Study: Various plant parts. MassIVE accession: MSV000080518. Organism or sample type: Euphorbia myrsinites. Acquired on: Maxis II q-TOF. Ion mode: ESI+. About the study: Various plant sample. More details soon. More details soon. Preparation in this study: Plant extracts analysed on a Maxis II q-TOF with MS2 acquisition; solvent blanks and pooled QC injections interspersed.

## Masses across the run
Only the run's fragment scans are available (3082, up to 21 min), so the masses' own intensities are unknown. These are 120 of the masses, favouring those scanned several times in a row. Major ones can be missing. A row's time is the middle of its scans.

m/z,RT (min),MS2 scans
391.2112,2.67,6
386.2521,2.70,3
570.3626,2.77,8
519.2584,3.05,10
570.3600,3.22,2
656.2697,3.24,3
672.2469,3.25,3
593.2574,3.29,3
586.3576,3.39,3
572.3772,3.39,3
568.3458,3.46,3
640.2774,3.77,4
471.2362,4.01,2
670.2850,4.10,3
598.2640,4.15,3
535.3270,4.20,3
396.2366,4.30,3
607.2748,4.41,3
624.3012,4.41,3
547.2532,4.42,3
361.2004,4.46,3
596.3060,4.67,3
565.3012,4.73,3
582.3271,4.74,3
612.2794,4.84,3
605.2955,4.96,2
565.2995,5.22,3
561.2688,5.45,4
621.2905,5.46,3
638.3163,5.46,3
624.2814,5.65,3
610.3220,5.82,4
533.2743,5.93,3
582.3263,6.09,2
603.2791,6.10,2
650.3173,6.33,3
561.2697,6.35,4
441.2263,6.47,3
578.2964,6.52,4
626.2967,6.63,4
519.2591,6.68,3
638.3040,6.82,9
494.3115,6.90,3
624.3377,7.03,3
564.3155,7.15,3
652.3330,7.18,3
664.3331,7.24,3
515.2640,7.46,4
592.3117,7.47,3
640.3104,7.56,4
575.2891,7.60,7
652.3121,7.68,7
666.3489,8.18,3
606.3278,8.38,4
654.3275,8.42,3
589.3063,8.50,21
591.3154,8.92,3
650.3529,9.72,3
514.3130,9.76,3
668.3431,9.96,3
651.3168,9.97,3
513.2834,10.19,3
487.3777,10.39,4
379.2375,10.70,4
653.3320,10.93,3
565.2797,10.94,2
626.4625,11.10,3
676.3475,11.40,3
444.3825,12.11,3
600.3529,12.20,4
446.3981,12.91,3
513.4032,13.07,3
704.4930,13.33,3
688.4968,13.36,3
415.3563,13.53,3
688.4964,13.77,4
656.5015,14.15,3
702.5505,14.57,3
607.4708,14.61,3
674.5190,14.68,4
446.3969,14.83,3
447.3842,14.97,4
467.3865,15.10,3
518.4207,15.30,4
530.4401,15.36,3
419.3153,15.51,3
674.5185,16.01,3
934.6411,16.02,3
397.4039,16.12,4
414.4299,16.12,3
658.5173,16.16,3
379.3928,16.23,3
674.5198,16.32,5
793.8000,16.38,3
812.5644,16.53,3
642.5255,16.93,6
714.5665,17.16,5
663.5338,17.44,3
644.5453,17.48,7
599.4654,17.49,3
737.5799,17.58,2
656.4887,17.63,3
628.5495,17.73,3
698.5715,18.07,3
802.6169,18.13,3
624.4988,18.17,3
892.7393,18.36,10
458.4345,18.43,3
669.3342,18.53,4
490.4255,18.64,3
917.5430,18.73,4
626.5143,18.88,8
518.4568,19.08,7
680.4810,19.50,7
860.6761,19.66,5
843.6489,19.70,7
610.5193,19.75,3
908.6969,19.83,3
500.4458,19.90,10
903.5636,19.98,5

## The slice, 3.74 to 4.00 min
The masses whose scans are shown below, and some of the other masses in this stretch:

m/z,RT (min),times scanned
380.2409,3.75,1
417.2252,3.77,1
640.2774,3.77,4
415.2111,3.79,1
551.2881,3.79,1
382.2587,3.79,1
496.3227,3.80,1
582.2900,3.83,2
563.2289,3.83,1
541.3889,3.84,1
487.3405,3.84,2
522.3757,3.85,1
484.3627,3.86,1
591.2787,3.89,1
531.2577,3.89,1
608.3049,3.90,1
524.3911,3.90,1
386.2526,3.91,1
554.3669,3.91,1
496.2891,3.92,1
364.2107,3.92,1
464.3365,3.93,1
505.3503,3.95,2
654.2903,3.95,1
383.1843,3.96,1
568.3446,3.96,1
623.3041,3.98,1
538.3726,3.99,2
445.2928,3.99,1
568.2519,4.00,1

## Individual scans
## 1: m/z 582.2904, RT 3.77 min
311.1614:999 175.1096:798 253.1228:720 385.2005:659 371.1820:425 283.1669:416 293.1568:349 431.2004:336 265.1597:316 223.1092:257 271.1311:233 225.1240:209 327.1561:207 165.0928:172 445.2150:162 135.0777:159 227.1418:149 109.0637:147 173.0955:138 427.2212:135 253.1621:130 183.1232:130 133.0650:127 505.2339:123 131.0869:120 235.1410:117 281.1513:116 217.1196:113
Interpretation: Ion C29H44NO11+, likely [M+NH4]+ of C29H40O11; structure open. This scan alone may not settle the call.
Chance of each structure for C29H40O11 [M+NH4]+:
- CCC(=O)OC1CC(OC(C)=O)C2(C)C(OC(C)=O)CCC(C)=CC3OC(=O)C4(C)OC34C(OC(C)=O)C2C1C (0.06)
- Frajunolide j, C=C1C(OC(=O)CC)CC(OC(C)=O)C2(C)C(OC(C)=O)CCC(C)=CC3OC(=O)C(C)C3(O)C(OC(C)=O)C12 (0.06)
- none of these (0.88)
Peaks:
- 385.2005: C23H29O5+
- 371.1820: C22H27O5+
- 327.1561: C20H23O4+
- 311.1614: C20H23O3+
- 293.1568: C13H25O7+
- 283.1669: C19H23O2+
- 281.1513: C19H21O2+
- 271.1311: C17H19O3+
- 253.1621: C11H25O6+
- 227.1418: C16H19O+
- 173.0955: C12H13O+
- 133.0650: C9H9O+
- 109.0637: C7H9O+

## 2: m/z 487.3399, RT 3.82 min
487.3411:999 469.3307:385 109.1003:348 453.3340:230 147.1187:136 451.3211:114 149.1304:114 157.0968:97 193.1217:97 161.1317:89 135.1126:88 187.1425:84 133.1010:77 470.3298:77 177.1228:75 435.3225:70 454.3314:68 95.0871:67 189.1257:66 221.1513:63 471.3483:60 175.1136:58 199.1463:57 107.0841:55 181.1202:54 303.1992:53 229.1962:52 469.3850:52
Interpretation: Composition C30H47O5+; not identified further.

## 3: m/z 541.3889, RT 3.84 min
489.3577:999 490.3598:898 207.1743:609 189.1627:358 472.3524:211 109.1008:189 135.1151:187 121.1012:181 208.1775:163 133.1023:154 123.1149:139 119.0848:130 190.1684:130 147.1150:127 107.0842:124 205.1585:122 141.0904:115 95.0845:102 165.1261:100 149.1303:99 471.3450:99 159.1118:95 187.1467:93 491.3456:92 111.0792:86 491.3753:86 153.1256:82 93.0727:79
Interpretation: Composition C30H54NO7+; not identified further. What was isolated is the M+1 isotope of that ion.

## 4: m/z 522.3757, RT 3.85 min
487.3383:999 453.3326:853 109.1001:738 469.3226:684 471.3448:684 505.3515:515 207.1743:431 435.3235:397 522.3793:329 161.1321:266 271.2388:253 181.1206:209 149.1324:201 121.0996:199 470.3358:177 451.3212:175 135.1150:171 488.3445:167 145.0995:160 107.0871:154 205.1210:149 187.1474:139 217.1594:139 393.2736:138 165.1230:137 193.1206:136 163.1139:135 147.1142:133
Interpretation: Ion C30H52NO6+, likely [M+NH4]+ of C30H48O6; structure open.

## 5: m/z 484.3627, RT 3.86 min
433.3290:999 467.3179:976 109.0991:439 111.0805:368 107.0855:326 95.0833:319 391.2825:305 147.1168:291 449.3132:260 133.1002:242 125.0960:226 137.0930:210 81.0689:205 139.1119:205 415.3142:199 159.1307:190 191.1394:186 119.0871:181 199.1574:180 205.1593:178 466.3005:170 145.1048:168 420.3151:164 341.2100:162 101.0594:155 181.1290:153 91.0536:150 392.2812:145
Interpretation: Tentative composition C27H50NO6+.

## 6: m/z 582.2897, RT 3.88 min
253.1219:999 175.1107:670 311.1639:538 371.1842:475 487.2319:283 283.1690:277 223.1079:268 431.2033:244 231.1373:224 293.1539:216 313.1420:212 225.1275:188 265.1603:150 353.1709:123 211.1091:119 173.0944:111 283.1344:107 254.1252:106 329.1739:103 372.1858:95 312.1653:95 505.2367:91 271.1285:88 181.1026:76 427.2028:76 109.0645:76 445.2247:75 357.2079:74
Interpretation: Ion C29H44NO11+, likely [M+NH4]+ of C29H40O11; structure open.
Chance of each structure for C29H40O11 [M+NH4]+:
- CCC(=O)OC1CC(OC(C)=O)C2(C)C(OC(C)=O)CCC(C)=CC3OC(=O)C4(C)OC34C(OC(C)=O)C2C1C (0.08)
- Frajunolide j, C=C1C(OC(=O)CC)CC(OC(C)=O)C2(C)C(OC(C)=O)CCC(C)=CC3OC(=O)C(C)C3(O)C(OC(C)=O)C12 (0.08)
- none of these (0.84)
Peaks:
- 487.2319: C27H35O8+
- 431.2033: C24H31O7+
- 371.1842: C22H27O5+
- 329.1739: C20H25O4+
- 313.1420: C19H21O4+
- 311.1639: C20H23O3+
- 293.1539: C20H21O2+
- 283.1690: C19H23O2+
- 283.1344: C21H17N+•
- 253.1219: C17H17O2+
- 231.1373: C15H19O2+
- 225.1275: C16H17O+
- 175.1107: C12H15O+
- 173.0944: C12H13O+
- 109.0645: C7H9O+

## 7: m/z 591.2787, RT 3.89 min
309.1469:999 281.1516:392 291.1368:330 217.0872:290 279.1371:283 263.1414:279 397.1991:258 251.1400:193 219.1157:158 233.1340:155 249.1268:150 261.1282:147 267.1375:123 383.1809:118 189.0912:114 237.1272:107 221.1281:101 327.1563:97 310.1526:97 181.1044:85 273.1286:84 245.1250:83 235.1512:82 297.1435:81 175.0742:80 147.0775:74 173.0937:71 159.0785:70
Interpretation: Ion C31H43O11+, likely [M+H]+ of C31H42O11; structure open.
Peaks:
- 397.1991: C24H29O5+
- 327.1563: C20H23O4+
- 309.1469: C20H21O3+
- 291.1368: C20H19O2+
- 281.1516: C19H21O2+
- 279.1371: C19H19O2+
- 267.1375: C18H19O2+
- 263.1414: C19H19O+
- 249.1268: C18H17O+
- 237.1272: C17H17O+
- 219.1157: C17H15+
- 189.0912: C12H13O2+
- 175.0742: C11H11O2+

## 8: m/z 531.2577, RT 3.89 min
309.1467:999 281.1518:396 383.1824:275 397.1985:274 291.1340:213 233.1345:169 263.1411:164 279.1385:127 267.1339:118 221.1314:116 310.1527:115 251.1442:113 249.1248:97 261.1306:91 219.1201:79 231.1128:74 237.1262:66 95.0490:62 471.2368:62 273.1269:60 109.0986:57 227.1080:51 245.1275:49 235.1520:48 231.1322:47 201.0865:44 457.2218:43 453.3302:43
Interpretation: Composition C29H39O9+; not identified further.
Peaks:
- 471.2368: C27H35O7+ loss of C2H4O2
- 457.2218: C26H33O7+ loss of C3H6O2
- 397.1985: C24H29O5+
- 383.1824: C23H27O5+
- 309.1467: C20H21O3+
- 281.1518: C19H21O2+
- 273.1269: C20H17O+
- 263.1411: C19H19O+
- 261.1306: C12H21O6+
- 249.1248: C18H17O+
- 237.1262: C17H17O+
- 235.1520: C11H23O5+
- 221.1314: C17H17+
- 95.0490: C6H7O+

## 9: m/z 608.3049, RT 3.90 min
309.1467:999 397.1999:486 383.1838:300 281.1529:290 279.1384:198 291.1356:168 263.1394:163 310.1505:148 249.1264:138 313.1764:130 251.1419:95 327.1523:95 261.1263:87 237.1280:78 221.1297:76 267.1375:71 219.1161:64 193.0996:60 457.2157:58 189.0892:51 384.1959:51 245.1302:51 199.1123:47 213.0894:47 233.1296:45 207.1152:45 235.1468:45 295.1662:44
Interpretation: Elutes with scan 7, and together they fit one molecule, C31H42O11, as [M+H]+ there and [M+NH4]+ here. So this ion is probably C31H46NO11+.
Peaks:
- 397.1999: C24H29O5+
- 383.1838: C23H27O5+
- 309.1467: C20H21O3+
- 295.1662: C20H23O2+
- 291.1356: C20H19O2+
- 281.1529: C19H21O2+
- 267.1375: C18H19O2+
- 261.1263: C19H17O+
- 251.1419: C18H19O+
- 249.1264: C18H17O+
- 245.1302: C19H17+
- 235.1468: C18H19+
- 219.1161: C17H15+
- 213.0894: C14H13O2+
- 207.1152: C16H15+
- 193.0996: C15H13+
- 189.0892: C12H13O2+

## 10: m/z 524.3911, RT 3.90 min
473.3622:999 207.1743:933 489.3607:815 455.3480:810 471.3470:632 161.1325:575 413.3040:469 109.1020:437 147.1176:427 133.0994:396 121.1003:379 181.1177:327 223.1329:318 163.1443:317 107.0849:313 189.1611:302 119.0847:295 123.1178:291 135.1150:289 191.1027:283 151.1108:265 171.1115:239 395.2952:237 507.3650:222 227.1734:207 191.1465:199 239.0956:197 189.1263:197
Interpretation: Tentative composition C30H54NO6+. This scan alone may not settle the call.

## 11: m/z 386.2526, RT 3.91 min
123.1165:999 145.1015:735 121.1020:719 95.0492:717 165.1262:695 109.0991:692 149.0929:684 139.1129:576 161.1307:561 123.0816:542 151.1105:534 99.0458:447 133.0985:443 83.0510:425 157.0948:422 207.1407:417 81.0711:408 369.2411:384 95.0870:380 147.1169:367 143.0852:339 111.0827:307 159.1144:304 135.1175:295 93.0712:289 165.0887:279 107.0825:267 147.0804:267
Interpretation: Composition C20H36NO6+; not identified further.

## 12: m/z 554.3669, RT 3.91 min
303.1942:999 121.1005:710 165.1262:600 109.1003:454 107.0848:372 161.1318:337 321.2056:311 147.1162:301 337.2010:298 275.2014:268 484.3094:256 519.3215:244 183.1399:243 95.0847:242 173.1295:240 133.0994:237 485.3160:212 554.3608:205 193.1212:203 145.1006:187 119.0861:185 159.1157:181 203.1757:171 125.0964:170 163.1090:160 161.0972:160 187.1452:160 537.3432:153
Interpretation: Ion C30H52NO8+, likely [M+NH4]+ of C30H48O8; structure open.
Peaks:
- 554.3608: C30H52NO8+ precursor
- 337.2010: C19H29O5+
- 321.2056: C19H29O4+
- 303.1942: C19H27O3+
- 193.1212: C12H17O2+
- 165.1262: C11H17O+
- 159.1157: C12H15+
- 147.1162: C11H15+
- 145.1006: C11H13+
- 125.0964: C8H13O+
- 109.1003: C8H13+
- 107.0848: C8H11+
- 95.0847: C7H11+

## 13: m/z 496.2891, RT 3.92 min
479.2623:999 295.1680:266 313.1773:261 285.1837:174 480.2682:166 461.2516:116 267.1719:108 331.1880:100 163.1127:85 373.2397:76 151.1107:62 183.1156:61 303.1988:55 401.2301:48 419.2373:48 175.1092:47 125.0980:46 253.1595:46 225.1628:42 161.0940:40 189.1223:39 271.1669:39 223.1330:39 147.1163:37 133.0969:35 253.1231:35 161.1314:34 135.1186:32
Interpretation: Composition C26H42NO8+; not identified further.
Peaks:
- 479.2623: C26H39O8+ loss of NH3
- 461.2516: C26H37O7+ loss of H2O + NH3
- 401.2301: C24H33O5+
- 331.1880: C20H27O4+
- 285.1837: C19H25O2+
- 267.1719: C19H23O+
- 225.1628: C17H21+
- 183.1156: C14H15+
- 151.1107: C10H15O+

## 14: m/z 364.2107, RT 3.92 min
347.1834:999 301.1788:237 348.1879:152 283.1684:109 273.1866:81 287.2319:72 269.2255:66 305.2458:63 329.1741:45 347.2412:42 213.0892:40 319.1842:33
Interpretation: Tentative composition C20H30NO5+. This scan alone may not settle the call.
Peaks:
- 347.1834: C20H27O5+ loss of NH3
- 329.1741: C20H25O4+ loss of H2O + NH3
- 301.1788: C19H25O3+ loss of CH5NO2
- 283.1684: C19H23O2+

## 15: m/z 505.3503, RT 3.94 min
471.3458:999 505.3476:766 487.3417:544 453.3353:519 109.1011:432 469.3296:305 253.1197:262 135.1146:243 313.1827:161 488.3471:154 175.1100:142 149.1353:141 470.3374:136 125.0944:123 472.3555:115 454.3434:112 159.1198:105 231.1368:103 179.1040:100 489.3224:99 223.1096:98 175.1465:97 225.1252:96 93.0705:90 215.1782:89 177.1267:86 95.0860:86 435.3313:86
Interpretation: Tentative composition C30H49O6+.

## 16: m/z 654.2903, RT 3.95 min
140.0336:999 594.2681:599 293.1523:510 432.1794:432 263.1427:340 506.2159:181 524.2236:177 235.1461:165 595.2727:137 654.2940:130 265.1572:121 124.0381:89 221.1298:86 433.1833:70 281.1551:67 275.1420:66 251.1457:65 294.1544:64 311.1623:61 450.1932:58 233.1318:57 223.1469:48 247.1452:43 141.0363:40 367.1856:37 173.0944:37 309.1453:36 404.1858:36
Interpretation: Tentative composition C35H44NO11+.
Peaks:
- 654.2940: C35H44NO11+ precursor
- 594.2681: C33H40NO9+ loss of C2H4O2
- 524.2236: C29H34NO8+
- 506.2159: C29H32NO7+
- 450.1932: C19H32NO11+
- 432.1794: C26H26NO5+
- 311.1623: C20H23O3+
- 293.1523: C20H21O2+
- 275.1420: C20H19O+
- 265.1572: C19H21O+
- 263.1427: C19H19O+
- 235.1461: C18H19+
- 233.1318: C18H17+
- 223.1469: C17H19+
- 140.0336: C6H6NO3+
- 124.0381: C6H6NO2+

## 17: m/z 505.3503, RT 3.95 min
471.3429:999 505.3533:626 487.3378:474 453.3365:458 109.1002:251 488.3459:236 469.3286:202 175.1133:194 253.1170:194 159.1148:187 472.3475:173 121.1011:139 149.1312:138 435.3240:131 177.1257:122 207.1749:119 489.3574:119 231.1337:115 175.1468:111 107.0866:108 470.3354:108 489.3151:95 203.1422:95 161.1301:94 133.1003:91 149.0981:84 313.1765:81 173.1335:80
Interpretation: Composition C30H49O6+; not identified further. This scan alone may not settle the call.

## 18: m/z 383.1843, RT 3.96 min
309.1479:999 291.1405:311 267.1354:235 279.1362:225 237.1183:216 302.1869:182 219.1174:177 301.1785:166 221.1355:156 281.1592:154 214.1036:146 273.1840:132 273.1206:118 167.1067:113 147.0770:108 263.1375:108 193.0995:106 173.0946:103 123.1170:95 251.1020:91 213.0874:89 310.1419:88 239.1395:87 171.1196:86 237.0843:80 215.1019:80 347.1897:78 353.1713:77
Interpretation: Tentative composition C23H27O5+.
Peaks:
- 353.1713: C22H25O4+ loss of CH2O
- 309.1479: C20H21O3+ loss of C3H6O2
- 301.1785: C19H25O3+ loss of C4H2O2
- 279.1362: C19H19O2+
- 267.1354: C18H19O2+
- 193.0995: C15H13+
- 173.0946: C12H13O+
- 167.1067: C10H15O2+
- 123.1170: C9H15+

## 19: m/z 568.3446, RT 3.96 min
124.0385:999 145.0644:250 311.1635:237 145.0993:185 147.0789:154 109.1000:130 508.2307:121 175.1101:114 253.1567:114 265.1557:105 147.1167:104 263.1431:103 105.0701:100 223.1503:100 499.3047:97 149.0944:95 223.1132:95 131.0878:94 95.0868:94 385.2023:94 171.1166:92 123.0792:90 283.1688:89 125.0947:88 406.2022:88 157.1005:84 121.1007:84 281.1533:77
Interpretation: Small ions: 171.1166 C13H15+, 157.1005 C12H13+, 147.1167 C11H15+, 109.1000 C8H13+, 105.0701 C8H9+. No formula scored well. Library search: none.

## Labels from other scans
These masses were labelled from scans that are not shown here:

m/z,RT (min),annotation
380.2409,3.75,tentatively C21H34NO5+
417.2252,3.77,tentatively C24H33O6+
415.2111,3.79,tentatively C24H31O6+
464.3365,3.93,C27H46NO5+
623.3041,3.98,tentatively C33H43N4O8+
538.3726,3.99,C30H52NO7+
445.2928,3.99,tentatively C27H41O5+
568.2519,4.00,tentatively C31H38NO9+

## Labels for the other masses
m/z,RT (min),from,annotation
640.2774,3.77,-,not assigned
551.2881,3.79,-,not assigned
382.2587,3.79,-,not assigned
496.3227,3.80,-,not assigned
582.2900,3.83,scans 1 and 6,probably C29H40O11 [M+NH4]+
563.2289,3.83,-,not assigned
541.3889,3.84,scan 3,perhaps an isotope peak of C30H54NO7+
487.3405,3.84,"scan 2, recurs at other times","probably C30H47O5+ (perhaps background, or a peak's tail)"
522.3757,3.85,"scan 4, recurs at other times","probably C30H48O6 [M+NH4]+ (perhaps background, or a peak's tail)"
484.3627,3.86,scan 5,tentatively C27H50NO6+
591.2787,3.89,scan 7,probably C31H42O11 [M+H]+
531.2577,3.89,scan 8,C29H39O9+
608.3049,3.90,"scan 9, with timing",probably [M+NH4]+ of the molecule that gives 591.2787 (C31H42O11)
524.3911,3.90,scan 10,tentatively C30H54NO6+
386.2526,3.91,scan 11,probably C20H36NO6+
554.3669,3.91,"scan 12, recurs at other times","probably C30H48O8 [M+NH4]+ (perhaps background, or a peak's tail)"
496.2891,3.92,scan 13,C26H42NO8+
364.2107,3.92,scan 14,tentatively C20H30NO5+
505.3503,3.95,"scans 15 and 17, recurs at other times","tentatively C30H49O6+ (perhaps background, or a peak's tail)"
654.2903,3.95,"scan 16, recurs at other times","tentatively C35H44NO11+ (perhaps background, or a peak's tail)"
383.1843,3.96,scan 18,tentatively C23H27O5+
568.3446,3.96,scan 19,not assigned

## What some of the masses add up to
- At 3.89 min, 2 masses probably come from one molecule, C31H42O11: 591.2787 [M+H]+ and 608.3049 [M+NH4]+.